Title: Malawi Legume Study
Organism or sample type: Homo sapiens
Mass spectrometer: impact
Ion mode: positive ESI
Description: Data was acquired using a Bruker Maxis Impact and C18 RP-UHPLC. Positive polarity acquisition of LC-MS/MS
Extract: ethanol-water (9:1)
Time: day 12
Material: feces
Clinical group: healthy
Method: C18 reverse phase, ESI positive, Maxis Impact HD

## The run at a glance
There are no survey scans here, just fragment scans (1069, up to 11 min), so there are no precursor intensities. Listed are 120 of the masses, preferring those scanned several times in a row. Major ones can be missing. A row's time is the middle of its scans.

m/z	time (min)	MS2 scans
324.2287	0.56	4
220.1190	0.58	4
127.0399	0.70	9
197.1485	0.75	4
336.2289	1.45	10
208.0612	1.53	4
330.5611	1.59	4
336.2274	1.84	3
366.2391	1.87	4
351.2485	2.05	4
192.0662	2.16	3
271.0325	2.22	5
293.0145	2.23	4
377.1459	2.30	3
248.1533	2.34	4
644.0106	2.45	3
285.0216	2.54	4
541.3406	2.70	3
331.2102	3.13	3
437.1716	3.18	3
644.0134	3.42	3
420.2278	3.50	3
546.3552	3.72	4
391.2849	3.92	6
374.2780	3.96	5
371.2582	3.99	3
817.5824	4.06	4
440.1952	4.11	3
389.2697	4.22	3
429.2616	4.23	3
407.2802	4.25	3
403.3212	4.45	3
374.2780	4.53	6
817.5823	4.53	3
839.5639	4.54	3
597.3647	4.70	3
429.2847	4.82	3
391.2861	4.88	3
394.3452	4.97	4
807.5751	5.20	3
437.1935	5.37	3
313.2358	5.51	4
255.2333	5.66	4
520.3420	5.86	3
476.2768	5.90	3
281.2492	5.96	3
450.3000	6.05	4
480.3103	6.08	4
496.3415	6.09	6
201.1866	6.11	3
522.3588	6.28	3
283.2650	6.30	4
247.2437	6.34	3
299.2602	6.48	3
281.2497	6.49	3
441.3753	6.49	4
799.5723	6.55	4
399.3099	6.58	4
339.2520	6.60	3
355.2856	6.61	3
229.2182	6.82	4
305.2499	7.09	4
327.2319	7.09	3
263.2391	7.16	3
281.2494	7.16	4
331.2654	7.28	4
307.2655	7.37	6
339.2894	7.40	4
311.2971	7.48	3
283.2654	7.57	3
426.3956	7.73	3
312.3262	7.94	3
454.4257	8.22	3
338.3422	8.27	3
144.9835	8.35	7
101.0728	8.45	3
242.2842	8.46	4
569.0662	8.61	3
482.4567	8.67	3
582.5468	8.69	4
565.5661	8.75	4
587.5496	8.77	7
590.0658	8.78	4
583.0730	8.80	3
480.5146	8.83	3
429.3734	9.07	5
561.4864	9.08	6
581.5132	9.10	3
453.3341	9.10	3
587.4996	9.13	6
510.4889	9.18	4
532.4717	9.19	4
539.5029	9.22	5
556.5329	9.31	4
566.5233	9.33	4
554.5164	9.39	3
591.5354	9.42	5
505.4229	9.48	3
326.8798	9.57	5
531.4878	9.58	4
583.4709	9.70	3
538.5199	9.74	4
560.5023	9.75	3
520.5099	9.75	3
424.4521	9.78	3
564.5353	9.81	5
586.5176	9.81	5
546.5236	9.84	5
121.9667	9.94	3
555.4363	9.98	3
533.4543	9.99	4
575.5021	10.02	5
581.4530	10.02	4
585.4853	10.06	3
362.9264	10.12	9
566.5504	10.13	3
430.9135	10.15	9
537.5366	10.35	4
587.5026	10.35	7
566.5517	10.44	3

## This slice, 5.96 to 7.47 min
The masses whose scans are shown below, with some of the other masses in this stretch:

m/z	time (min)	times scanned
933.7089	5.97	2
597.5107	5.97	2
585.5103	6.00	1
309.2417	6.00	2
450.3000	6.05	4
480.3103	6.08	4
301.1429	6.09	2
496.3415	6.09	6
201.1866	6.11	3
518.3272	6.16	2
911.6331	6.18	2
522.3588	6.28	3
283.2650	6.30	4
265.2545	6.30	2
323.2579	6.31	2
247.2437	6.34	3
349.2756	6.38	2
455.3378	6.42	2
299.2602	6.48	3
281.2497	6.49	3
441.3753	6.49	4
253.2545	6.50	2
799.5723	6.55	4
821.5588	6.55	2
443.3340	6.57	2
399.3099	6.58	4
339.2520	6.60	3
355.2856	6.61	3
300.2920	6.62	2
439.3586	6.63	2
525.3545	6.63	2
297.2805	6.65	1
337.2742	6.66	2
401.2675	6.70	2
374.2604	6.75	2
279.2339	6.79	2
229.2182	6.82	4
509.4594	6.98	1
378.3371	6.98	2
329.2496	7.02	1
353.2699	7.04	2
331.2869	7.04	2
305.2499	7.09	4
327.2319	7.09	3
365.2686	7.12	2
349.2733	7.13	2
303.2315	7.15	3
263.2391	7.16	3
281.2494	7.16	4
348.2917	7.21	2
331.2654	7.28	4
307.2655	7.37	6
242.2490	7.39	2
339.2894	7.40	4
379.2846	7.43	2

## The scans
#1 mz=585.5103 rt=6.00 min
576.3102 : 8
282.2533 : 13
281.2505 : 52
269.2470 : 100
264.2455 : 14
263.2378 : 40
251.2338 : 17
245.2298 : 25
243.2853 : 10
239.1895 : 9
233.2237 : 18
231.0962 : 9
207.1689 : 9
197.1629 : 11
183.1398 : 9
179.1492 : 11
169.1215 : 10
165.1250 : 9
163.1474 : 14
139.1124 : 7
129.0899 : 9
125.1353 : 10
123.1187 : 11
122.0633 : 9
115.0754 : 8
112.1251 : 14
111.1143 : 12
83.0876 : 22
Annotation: Tentative composition C35H69O6+. Confidence 0.53.
Fragment ions: 83.0876: C6H11+ | 115.0754: C6H11O2+ | 123.1187: C9H15+ | 129.0899: C7H13O2+ | 139.1124: C9H15O+ | 163.1474: C12H19+ | 169.1215: C10H17O2+ | 183.1398: C11H19O2+ | 245.2298: C18H29+ | 263.2378: C18H31O+ | 269.2470: C17H33O2+ | 281.2505: C18H33O2+

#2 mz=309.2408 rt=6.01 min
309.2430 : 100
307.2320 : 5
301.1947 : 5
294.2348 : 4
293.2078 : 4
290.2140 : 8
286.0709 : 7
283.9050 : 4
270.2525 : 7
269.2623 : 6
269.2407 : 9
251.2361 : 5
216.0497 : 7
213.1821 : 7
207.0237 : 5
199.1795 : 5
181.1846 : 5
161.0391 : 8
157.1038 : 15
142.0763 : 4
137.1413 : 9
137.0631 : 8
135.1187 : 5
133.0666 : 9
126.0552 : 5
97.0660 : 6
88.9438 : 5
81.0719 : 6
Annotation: Tentative composition C19H33O3+. A better scan would help confirm this.

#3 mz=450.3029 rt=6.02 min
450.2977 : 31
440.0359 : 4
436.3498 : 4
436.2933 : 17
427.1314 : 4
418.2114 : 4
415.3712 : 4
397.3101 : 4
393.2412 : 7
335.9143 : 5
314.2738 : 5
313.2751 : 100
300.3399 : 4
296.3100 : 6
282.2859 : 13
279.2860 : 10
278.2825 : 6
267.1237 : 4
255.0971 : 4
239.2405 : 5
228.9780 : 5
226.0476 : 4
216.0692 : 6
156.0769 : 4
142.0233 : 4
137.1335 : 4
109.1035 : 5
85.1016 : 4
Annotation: Tentative composition C22H45NO6P+. A better scan would help confirm this. Confidence 0.77.
Fragment ions: 109.1035: C8H13+ | 239.2405: C16H31O+ | 313.2751: C19H37O3+ | 314.2738: C18H36NO3+ | 393.2412: C19H38O6P+ | 450.2977: precursor

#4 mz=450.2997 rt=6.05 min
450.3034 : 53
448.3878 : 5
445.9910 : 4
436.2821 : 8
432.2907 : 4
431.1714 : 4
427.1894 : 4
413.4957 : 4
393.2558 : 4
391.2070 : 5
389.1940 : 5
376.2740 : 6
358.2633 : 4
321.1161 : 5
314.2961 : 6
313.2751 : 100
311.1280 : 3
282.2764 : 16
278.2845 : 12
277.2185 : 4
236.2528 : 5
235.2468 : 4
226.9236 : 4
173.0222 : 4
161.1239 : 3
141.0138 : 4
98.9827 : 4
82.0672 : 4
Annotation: A weak lead: LPE O-17:2, C22H44NO6P, [M+H]+. A better scan would help confirm this. Confidence 0.67.
Fragment ions: 82.0672: C5H8N+ | 173.0222: C3H10O6P+ | 278.2845: C19H36N+ | 313.2751: C19H37O3+ | 432.2907: C22H43NO5P+ | 436.2821: C21H43NO6P+ | 450.3034: precursor

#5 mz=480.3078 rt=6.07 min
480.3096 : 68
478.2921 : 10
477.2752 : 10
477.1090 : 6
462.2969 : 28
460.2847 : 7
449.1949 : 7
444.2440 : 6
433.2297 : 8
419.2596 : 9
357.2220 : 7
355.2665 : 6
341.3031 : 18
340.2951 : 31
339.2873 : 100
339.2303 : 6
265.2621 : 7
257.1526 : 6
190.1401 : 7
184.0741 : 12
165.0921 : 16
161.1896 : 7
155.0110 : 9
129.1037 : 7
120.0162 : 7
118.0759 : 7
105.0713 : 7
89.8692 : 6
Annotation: Composition C23H47NO7P+; not identified further. Confidence 0.94. Class: Glycerophospholipids.
Fragment ions: 105.0713: C8H9+ | 155.0110: C3H8O5P+ | 165.0921: C10H13O2+ | 184.0741: C5H15NO4P+ | 339.2303: C16H36O5P+ | 339.2873: C21H39O3+ | 341.3031: C21H41O3+ | 419.2596: C21H40O6P+ | 462.2969: C23H45NO6P+ | 480.3096: precursor

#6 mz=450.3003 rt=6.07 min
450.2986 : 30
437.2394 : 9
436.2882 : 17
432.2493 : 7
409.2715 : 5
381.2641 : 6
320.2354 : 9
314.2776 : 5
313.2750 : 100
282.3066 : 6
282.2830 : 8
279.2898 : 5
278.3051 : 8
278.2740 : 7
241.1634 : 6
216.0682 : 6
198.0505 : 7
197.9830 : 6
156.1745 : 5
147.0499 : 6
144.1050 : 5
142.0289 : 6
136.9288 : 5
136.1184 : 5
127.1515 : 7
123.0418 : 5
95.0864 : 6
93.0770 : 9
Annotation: A weak lead: LPE O-17:2, C22H44NO6P, [M+H]+. A better scan would help confirm this. Confidence 0.67.
Fragment ions: 95.0864: C7H11+ | 156.1745: C10H22N+ | 282.2830: C18H36NO+ | 313.2750: C19H37O3+ | 320.2354: C16H35NO3P+ | 409.2715: C20H42O6P+ | 436.2882: C21H43NO6P+ | 450.2986: precursor

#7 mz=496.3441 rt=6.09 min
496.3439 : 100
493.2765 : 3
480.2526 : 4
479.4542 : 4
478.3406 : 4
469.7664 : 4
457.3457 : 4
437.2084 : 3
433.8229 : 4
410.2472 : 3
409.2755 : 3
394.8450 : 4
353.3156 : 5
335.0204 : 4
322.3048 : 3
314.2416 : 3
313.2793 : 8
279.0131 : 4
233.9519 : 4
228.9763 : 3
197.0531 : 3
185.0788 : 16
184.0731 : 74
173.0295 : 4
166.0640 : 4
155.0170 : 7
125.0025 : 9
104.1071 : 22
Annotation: LPC 16:0, C24H50NO7P, [M+H]+; lysophosphatidylcholine by its class-specific fragments. Branching and the place of the chain on the backbone are not determined.
Fragment ions: 104.1071: C5H14NO+ | 166.0640: C5H13NO3P+ | 184.0731: C5H15NO4P+ | 409.2755: C20H42O6P+ | 496.3439: precursor

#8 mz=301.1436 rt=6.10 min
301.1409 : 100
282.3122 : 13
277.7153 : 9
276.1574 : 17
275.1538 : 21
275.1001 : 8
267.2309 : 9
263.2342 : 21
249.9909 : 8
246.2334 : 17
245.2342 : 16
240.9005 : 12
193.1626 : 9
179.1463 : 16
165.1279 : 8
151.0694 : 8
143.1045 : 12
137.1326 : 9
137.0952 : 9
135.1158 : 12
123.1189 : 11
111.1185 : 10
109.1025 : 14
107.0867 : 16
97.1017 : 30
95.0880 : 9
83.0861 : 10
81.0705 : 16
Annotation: Tentative composition C16H22NaO4+. A better scan would help confirm this.

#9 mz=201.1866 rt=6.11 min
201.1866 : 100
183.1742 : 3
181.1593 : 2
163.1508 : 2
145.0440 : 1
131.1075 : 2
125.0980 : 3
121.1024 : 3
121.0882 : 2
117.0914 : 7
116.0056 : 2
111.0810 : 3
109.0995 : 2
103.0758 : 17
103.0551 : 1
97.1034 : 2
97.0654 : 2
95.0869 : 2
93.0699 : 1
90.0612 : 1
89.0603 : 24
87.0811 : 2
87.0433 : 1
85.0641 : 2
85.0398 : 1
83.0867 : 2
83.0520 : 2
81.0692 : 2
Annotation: Ion C12H25O2+, likely [M+H]+ of C12H24O2; structure open. Confidence 0.96. Class: Fatty Acyls.
Fragment ions: 81.0692: C6H9+ | 83.0867: C6H11+ | 85.0641: C5H9O+ | 87.0433: C4H7O2+ | 87.0811: C5H11O+ | 93.0699: C7H9+ | 95.0869: C7H11+ | 97.0654: C6H9O+ | 97.1034: C7H13+ | 103.0758: C5H11O2+ | 117.0914: C6H13O2+ | 121.1024: C9H13+ | 131.1075: C7H15O2+ | 183.1742: C12H23O+ | 201.1866: precursor

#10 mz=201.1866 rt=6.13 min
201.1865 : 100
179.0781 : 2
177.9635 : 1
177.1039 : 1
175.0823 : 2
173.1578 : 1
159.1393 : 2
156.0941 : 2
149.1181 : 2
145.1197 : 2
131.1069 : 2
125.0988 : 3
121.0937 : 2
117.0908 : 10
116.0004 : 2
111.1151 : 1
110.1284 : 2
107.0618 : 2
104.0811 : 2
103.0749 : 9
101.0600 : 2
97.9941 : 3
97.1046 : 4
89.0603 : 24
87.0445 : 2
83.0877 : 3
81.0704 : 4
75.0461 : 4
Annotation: Tentative composition C12H25O2+. Confidence 0.84.
Fragment ions: 75.0461: C3H7O2+ | 81.0704: C6H9+ | 83.0877: C6H11+ | 87.0445: C4H7O2+ | 101.0600: C5H9O2+ | 103.0749: C5H11O2+ | 117.0908: C6H13O2+ | 131.1069: C7H15O2+ | 159.1393: C9H19O2+ | 201.1865: precursor
Possible structures for C12H24O2 [M+H]+ (probability): 0.36 Dodecanoic acid, CCCCCCCCCCCC(=O)O | 0.11 Ethyl decanoate, CCCCCCCCCC(=O)OCC | 0.04 Methyl undecanoate, CCCCCCCCCCC(=O)OC | 0.49 not listed

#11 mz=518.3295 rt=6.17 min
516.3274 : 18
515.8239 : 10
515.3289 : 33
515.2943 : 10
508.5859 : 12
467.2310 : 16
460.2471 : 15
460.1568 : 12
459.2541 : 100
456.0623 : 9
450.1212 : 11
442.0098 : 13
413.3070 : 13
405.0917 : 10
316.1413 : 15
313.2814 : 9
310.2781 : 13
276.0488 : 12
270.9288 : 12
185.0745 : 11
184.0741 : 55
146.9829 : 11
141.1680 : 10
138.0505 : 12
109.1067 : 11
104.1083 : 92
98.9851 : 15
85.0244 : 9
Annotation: Appears at about the same time as scan 7, and the two masses fit one molecule, C24H50NO7P, as [M+H]+ there and [M+Na]+ here. A weak lead: LPC 16:0, C24H50NO7P, [M+Na]+. A better scan would help confirm this. Confidence 0.69.
Fragment ions: 104.1083: C5H14NO+ | 146.9829: C2H5NaO4P+ | 413.3070: C20H46O6P+ | 459.2541: C21H41NaO7P+ | 460.2471: C20H40NNaO7P+

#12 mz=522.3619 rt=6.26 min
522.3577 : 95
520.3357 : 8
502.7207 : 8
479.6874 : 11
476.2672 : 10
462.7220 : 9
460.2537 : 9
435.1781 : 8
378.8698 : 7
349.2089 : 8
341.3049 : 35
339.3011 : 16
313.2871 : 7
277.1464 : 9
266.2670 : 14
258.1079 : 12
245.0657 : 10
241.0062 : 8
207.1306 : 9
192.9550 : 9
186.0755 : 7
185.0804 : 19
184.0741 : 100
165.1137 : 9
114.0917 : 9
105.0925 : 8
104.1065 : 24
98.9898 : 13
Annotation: Composition C26H53NO7P+; not identified further. Confidence 0.97. Class: Glycerophospholipids. A better scan would help confirm this.
Fragment ions: 104.1065: C5H14NO+ | 105.0925: C5H13O2+ | 114.0917: C6H12NO+ | 165.1137: C7H17O4+ | 184.0741: C5H15NO4P+ | 186.0755: C8H12NO4+ | 277.1464: C16H21O4+ | 313.2871: C23H37+ | 341.3049: C21H41O3+ | 522.3577: precursor

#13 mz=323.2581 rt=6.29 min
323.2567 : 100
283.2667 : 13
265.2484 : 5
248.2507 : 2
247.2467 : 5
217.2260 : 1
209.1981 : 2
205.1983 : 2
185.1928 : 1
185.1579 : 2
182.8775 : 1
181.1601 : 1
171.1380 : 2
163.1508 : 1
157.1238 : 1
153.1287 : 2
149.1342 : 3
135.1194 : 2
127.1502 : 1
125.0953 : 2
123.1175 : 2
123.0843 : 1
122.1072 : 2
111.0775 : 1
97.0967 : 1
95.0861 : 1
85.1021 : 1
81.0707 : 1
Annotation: Tentative composition C18H36NaO3+. Confidence 0.85.
Fragment ions: 81.0707: C6H9+ | 85.1021: C6H13+ | 95.0861: C7H11+ | 111.0775: C5H12NaO+ | 123.1175: C9H15+ | 127.1502: C9H19+ | 135.1194: C10H15+ | 149.1342: C11H17+ | 153.1287: C10H17O+ | 157.1238: C9H17O2+ | 163.1508: C12H19+ | 171.1380: C10H19O2+ | 181.1601: C12H21O+ | 185.1928: C12H25O+ | 205.1983: C15H25+ | 283.2667: C18H35O2+ | 323.2567: precursor

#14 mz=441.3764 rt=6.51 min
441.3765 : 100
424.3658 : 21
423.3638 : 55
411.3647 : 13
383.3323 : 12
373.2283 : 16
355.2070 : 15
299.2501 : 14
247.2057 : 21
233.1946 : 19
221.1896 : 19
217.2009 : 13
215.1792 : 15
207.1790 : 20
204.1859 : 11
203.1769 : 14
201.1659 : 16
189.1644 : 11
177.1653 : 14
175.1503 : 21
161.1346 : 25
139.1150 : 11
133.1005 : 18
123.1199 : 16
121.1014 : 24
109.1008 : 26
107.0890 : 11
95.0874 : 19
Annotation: Composition C30H49O2+; not identified further. Confidence 0.94.
Fragment ions: 95.0874: C7H11+ | 109.1008: C8H13+ | 121.1014: C9H13+ | 133.1005: C10H13+ | 161.1346: C12H17+ | 175.1503: C13H19+ | 177.1653: C13H21+ | 189.1644: C14H21+ | 201.1659: C15H21+ | 215.1792: C16H23+ | 221.1896: C15H25O+ | 247.2057: C17H27O+ | 383.3323: C27H43O+ | 411.3647: C29H47O+ | 423.3638: C30H47O+ | 441.3765: precursor

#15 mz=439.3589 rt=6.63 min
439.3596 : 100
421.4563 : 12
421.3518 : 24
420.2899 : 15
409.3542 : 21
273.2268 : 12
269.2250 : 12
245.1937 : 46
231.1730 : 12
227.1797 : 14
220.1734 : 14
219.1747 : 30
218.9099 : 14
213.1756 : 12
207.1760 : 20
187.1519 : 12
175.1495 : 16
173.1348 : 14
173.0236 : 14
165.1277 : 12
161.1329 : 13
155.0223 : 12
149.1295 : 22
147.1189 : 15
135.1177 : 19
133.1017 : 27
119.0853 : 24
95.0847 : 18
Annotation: Composition C30H47O2+; not identified further. Confidence 0.93.
Fragment ions: 95.0847: C7H11+ | 119.0853: C9H11+ | 133.1017: C10H13+ | 135.1177: C10H15+ | 147.1189: C11H15+ | 161.1329: C12H17+ | 165.1277: C11H17O+ | 173.1348: C13H17+ | 175.1495: C13H19+ | 207.1760: C14H23O+ | 219.1747: C15H23O+ | 227.1797: C17H23+ | 231.1730: C16H23O+ | 245.1937: C17H25O+ | 269.2250: C20H29+ | 421.3518: C30H45O+ | 439.3596: precursor

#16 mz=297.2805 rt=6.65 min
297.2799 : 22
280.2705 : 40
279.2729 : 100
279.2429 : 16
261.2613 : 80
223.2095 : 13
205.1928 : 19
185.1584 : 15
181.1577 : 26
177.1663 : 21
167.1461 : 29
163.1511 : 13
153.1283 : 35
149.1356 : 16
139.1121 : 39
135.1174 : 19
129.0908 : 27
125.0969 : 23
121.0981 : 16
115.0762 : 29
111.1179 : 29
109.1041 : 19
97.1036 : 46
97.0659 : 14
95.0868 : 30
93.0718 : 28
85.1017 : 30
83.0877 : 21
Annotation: Composition C19H37O2+; not identified further. Confidence 0.99.
Fragment ions: 83.0877: C6H11+ | 85.1017: C6H13+ | 93.0718: C7H9+ | 95.0868: C7H11+ | 97.0659: C6H9O+ | 97.1036: C7H13+ | 111.1179: C8H15+ | 115.0762: C6H11O2+ | 125.0969: C8H13O+ | 129.0908: C7H13O2+ | 135.1174: C10H15+ | 139.1121: C9H15O+ | 153.1283: C10H17O+ | 181.1577: C12H21O+ | 223.2095: C15H27O+ | 261.2613: C19H33+ | 279.2729: C19H35O+ | 297.2799: precursor

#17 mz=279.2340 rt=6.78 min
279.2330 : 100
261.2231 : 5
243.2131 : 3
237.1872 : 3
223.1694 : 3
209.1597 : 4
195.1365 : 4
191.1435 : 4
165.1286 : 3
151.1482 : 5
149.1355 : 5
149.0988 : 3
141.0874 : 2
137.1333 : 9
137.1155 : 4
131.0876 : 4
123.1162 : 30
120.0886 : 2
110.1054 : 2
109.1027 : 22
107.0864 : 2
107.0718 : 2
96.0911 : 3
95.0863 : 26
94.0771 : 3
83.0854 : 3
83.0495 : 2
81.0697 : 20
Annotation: Composition C18H31O2+; not identified further. Confidence 1.00. Class: Fatty Acyls.
Fragment ions: 81.0697: C6H9+ | 83.0495: C5H7O+ | 83.0854: C6H11+ | 95.0863: C7H11+ | 107.0864: C8H11+ | 109.1027: C8H13+ | 123.1162: C9H15+ | 131.0876: C10H11+ | 137.1333: C10H17+ | 149.0988: C10H13O+ | 151.1482: C11H19+ | 165.1286: C11H17O+ | 191.1435: C13H19O+ | 223.1694: C14H23O2+ | 237.1872: C15H25O2+ | 243.2131: C18H27+ | 261.2231: C18H29O+ | 279.2330: precursor

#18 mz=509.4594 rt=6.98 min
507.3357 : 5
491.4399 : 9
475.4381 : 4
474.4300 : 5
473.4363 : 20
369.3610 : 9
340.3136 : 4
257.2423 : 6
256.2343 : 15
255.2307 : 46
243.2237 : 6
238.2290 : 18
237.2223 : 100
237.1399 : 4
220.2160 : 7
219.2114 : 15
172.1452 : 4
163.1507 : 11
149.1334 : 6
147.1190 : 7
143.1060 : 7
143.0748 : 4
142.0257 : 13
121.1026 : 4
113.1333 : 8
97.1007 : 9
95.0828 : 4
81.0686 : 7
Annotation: Composition C32H61O4+; not identified further. Confidence 1.00.
Fragment ions: 81.0686: C6H9+ | 97.1007: C7H13+ | 113.1333: C8H17+ | 121.1026: C9H13+ | 143.1060: C8H15O2+ | 147.1190: C11H15+ | 149.1334: C11H17+ | 163.1507: C12H19+ | 219.2114: C16H27+ | 237.2223: C16H29O+ | 255.2307: C16H31O2+ | 473.4363: C32H57O2+

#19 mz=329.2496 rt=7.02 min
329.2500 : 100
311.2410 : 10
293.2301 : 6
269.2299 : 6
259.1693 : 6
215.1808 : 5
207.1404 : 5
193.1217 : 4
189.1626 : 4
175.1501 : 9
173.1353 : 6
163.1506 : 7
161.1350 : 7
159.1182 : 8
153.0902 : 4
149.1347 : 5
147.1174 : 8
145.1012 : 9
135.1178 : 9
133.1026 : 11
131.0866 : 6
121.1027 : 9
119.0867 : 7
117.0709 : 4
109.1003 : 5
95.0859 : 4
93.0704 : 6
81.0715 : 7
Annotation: Composition C22H33O2+; not identified further. Confidence 1.00.
Fragment ions: 81.0715: C6H9+ | 93.0704: C7H9+ | 95.0859: C7H11+ | 109.1003: C8H13+ | 117.0709: C9H9+ | 119.0867: C9H11+ | 121.1027: C9H13+ | 131.0866: C10H11+ | 133.1026: C10H13+ | 135.1178: C10H15+ | 145.1012: C11H13+ | 147.1174: C11H15+ | 149.1347: C11H17+ | 153.0902: C9H13O2+ | 159.1182: C12H15+ | 161.1350: C12H17+ | 163.1506: C12H19+ | 173.1353: C13H17+ | 175.1501: C13H19+ | 193.1217: C12H17O2+ | 207.1404: C13H19O2+ | 215.1808: C16H23+ | 259.1693: C17H23O2+ | 269.2299: C20H29+ | 293.2301: C22H29+ | 311.2410: C22H31O+ | 329.2500: precursor

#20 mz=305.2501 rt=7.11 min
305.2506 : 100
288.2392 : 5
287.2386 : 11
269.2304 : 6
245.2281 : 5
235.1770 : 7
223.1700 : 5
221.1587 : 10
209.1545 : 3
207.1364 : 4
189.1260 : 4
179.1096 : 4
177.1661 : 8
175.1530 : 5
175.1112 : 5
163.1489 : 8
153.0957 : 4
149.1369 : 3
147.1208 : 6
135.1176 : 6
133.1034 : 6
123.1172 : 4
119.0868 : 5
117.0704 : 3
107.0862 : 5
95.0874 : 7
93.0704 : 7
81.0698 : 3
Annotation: Composition C20H33O2+; not identified further. Confidence 1.00.
Fragment ions: 81.0698: C6H9+ | 93.0704: C7H9+ | 95.0874: C7H11+ | 107.0862: C8H11+ | 117.0704: C9H9+ | 119.0868: C9H11+ | 123.1172: C9H15+ | 133.1034: C10H13+ | 135.1176: C10H15+ | 163.1489: C12H19+ | 175.1112: C12H15O+ | 177.1661: C13H21+ | 179.1096: C11H15O2+ | 209.1545: C13H21O2+ | 223.1700: C14H23O2+ | 245.2281: C18H29+ | 269.2304: C20H29+ | 287.2386: C20H31O+ | 305.2506: precursor

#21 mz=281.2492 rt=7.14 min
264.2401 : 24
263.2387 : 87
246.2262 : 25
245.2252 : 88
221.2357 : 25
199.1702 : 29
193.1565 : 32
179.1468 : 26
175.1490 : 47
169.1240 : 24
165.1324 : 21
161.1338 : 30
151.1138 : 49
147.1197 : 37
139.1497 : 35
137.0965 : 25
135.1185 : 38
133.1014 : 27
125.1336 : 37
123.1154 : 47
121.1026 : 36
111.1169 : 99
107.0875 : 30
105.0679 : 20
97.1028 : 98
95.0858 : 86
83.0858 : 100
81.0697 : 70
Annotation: Composition C18H33O2+; not identified further. Confidence 1.00. Class: Fatty Acyls.
Fragment ions: 81.0697: C6H9+ | 83.0858: C6H11+ | 95.0858: C7H11+ | 97.1028: C7H13+ | 107.0875: C8H11+ | 111.1169: C8H15+ | 121.1026: C9H13+ | 125.1336: C9H17+ | 133.1014: C10H13+ | 135.1185: C10H15+ | 137.0965: C9H13O+ | 139.1497: C10H19+ | 151.1138: C10H15O+ | 169.1240: C10H17O2+ | 199.1702: C12H23O2+ | 245.2252: C18H29+ | 263.2387: C18H31O+

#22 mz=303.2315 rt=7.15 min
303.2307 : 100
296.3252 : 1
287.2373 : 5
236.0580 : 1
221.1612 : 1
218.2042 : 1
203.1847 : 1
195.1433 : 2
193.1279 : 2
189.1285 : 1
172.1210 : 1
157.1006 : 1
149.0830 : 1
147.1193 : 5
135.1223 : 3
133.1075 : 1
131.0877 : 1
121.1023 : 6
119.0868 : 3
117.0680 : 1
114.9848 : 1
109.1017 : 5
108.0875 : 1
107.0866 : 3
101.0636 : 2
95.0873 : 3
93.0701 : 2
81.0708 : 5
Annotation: A weak lead: FA 18:2, C18H32O2, [M+Na]+. This ion alone may not settle the call. Confidence 0.52.
Fragment ions: 81.0708: C6H9+ | 93.0701: C7H9+ | 95.0873: C7H11+ | 107.0866: C8H11+ | 109.1017: C8H13+ | 119.0868: C9H11+ | 121.1023: C9H13+ | 131.0877: C10H11+ | 147.1193: C11H15+ | 303.2307: precursor

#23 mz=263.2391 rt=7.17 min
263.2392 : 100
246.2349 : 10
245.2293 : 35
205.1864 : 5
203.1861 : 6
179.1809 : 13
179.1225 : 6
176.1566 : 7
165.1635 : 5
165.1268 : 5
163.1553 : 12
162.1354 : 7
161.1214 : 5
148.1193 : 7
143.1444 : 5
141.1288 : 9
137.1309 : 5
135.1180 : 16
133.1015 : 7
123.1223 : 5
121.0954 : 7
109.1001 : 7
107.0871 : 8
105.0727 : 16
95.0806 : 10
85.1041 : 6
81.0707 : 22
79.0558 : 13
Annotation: Composition C18H31O+; not identified further. Possibly formed in the source. Confidence 0.91.
Fragment ions: 79.0558: C6H7+ | 81.0707: C6H9+ | 107.0871: C8H11+ | 109.1001: C8H13+ | 133.1015: C10H13+ | 135.1180: C10H15+ | 141.1288: C9H17O+ | 143.1444: C9H19O+ | 165.1268: C11H17O+ | 165.1635: C12H21+ | 179.1809: C13H23+ | 245.2293: C18H29+ | 263.2392: precursor

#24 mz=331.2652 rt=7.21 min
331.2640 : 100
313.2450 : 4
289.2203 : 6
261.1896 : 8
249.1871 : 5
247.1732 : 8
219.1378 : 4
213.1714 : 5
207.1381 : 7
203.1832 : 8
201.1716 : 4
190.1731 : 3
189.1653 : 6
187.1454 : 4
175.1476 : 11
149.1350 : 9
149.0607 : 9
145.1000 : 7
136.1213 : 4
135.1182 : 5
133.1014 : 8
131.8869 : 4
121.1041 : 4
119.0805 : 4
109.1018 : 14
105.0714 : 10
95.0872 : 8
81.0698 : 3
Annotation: Composition C22H35O2+; not identified further. Confidence 0.99.
Fragment ions: 81.0698: C6H9+ | 95.0872: C7H11+ | 105.0714: C8H9+ | 109.1018: C8H13+ | 133.1014: C10H13+ | 135.1182: C10H15+ | 149.0607: C9H9O2+ | 149.1350: C11H17+ | 175.1476: C13H19+ | 189.1653: C14H21+ | 207.1381: C13H19O2+ | 219.1378: C14H19O2+ | 247.1732: C16H23O2+ | 249.1871: C16H25O2+ | 289.2203: C19H29O2+ | 331.2640: precursor

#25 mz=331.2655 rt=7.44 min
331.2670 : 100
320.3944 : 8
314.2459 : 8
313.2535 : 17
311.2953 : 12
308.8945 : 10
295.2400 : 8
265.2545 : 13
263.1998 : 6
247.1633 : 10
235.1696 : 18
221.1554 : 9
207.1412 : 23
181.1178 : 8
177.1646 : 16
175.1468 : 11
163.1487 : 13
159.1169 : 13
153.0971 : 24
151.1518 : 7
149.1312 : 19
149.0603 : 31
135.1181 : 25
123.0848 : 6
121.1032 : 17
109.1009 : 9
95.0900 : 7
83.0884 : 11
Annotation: Composition C22H35O2+; not identified further. Confidence 0.98.
Fragment ions: 109.1009: C8H13+ | 121.1032: C9H13+ | 135.1181: C10H15+ | 149.0603: C9H9O2+ | 159.1169: C12H15+ | 163.1487: C12H19+ | 177.1646: C13H21+ | 207.1412: C13H19O2+ | 221.1554: C14H21O2+ | 235.1696: C15H23O2+ | 263.1998: C17H27O2+ | 265.2545: C18H33O+ | 313.2535: C22H33O+ | 331.2670: precursor

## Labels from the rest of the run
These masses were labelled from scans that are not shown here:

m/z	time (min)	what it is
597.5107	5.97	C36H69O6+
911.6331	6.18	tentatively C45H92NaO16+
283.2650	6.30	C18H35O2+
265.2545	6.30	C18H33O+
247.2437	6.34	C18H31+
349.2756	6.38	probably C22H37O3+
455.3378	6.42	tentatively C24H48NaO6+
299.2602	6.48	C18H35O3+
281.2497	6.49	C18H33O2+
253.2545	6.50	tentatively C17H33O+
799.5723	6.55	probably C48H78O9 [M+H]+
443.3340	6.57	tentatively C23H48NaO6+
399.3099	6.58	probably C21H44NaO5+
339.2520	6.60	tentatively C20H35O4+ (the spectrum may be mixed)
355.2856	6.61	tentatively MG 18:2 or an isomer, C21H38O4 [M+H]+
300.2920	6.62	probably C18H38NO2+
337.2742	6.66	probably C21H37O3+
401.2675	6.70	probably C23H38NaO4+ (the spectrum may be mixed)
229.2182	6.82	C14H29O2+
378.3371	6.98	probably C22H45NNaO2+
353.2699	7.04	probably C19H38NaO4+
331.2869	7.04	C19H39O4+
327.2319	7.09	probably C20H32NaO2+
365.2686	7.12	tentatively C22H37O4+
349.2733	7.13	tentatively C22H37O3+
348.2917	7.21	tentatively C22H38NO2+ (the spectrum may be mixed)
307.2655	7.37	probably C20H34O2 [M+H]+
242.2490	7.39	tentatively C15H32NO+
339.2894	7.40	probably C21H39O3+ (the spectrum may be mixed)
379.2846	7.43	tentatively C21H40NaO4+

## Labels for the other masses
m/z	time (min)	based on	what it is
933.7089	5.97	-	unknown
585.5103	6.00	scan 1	tentatively C35H69O6+
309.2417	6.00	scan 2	tentatively C19H33O3+
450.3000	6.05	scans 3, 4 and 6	tentatively LPE O-17:2, C22H44NO6P [M+H]+
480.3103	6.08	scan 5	C23H47NO7P+
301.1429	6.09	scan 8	tentatively C16H22NaO4+
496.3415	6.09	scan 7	LPC 16:0, C24H50NO7P [M+H]+
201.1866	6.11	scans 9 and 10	probably C12H24O2 [M+H]+
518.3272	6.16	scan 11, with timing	probably [M+Na]+ of the molecule that gives 496.3415 (LPC 16:0)
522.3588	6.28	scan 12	probably C26H53NO7P+
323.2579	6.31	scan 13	tentatively C18H36NaO3+
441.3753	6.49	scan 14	C30H49O2+
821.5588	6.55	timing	probably [M+Na]+ of the molecule that gives 799.5723 (C48H78O9)
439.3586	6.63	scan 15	C30H47O2+
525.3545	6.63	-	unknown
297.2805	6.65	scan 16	C19H37O2+
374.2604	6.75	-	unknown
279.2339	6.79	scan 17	C18H31O2+
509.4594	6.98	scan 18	C32H61O4+
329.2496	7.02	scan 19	C22H33O2+
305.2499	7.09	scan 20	C20H33O2+
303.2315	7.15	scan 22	tentatively FA 18:2, C18H32O2 [M+Na]+
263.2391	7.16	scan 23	C18H31O+
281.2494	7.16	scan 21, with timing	probably [M+H]+ of the molecule that gives 303.2315 (tentatively FA 18:2)
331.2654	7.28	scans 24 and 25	C22H35O2+

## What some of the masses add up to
- At 6.09 min, 2 masses probably come from one molecule, LPC 16:0 (C24H50NO7P): 496.3415 [M+H]+ and 518.3272 [M+Na]+.
- At 6.55 min, 2 masses probably come from one molecule, C48H78O9: 799.5723 [M+H]+ and 821.5588 [M+Na]+.
- At 7.15 min, 2 masses probably come from one molecule, tentatively FA 18:2 (C18H32O2): 303.2315 [M+Na]+ and 281.2494 [M+H]+.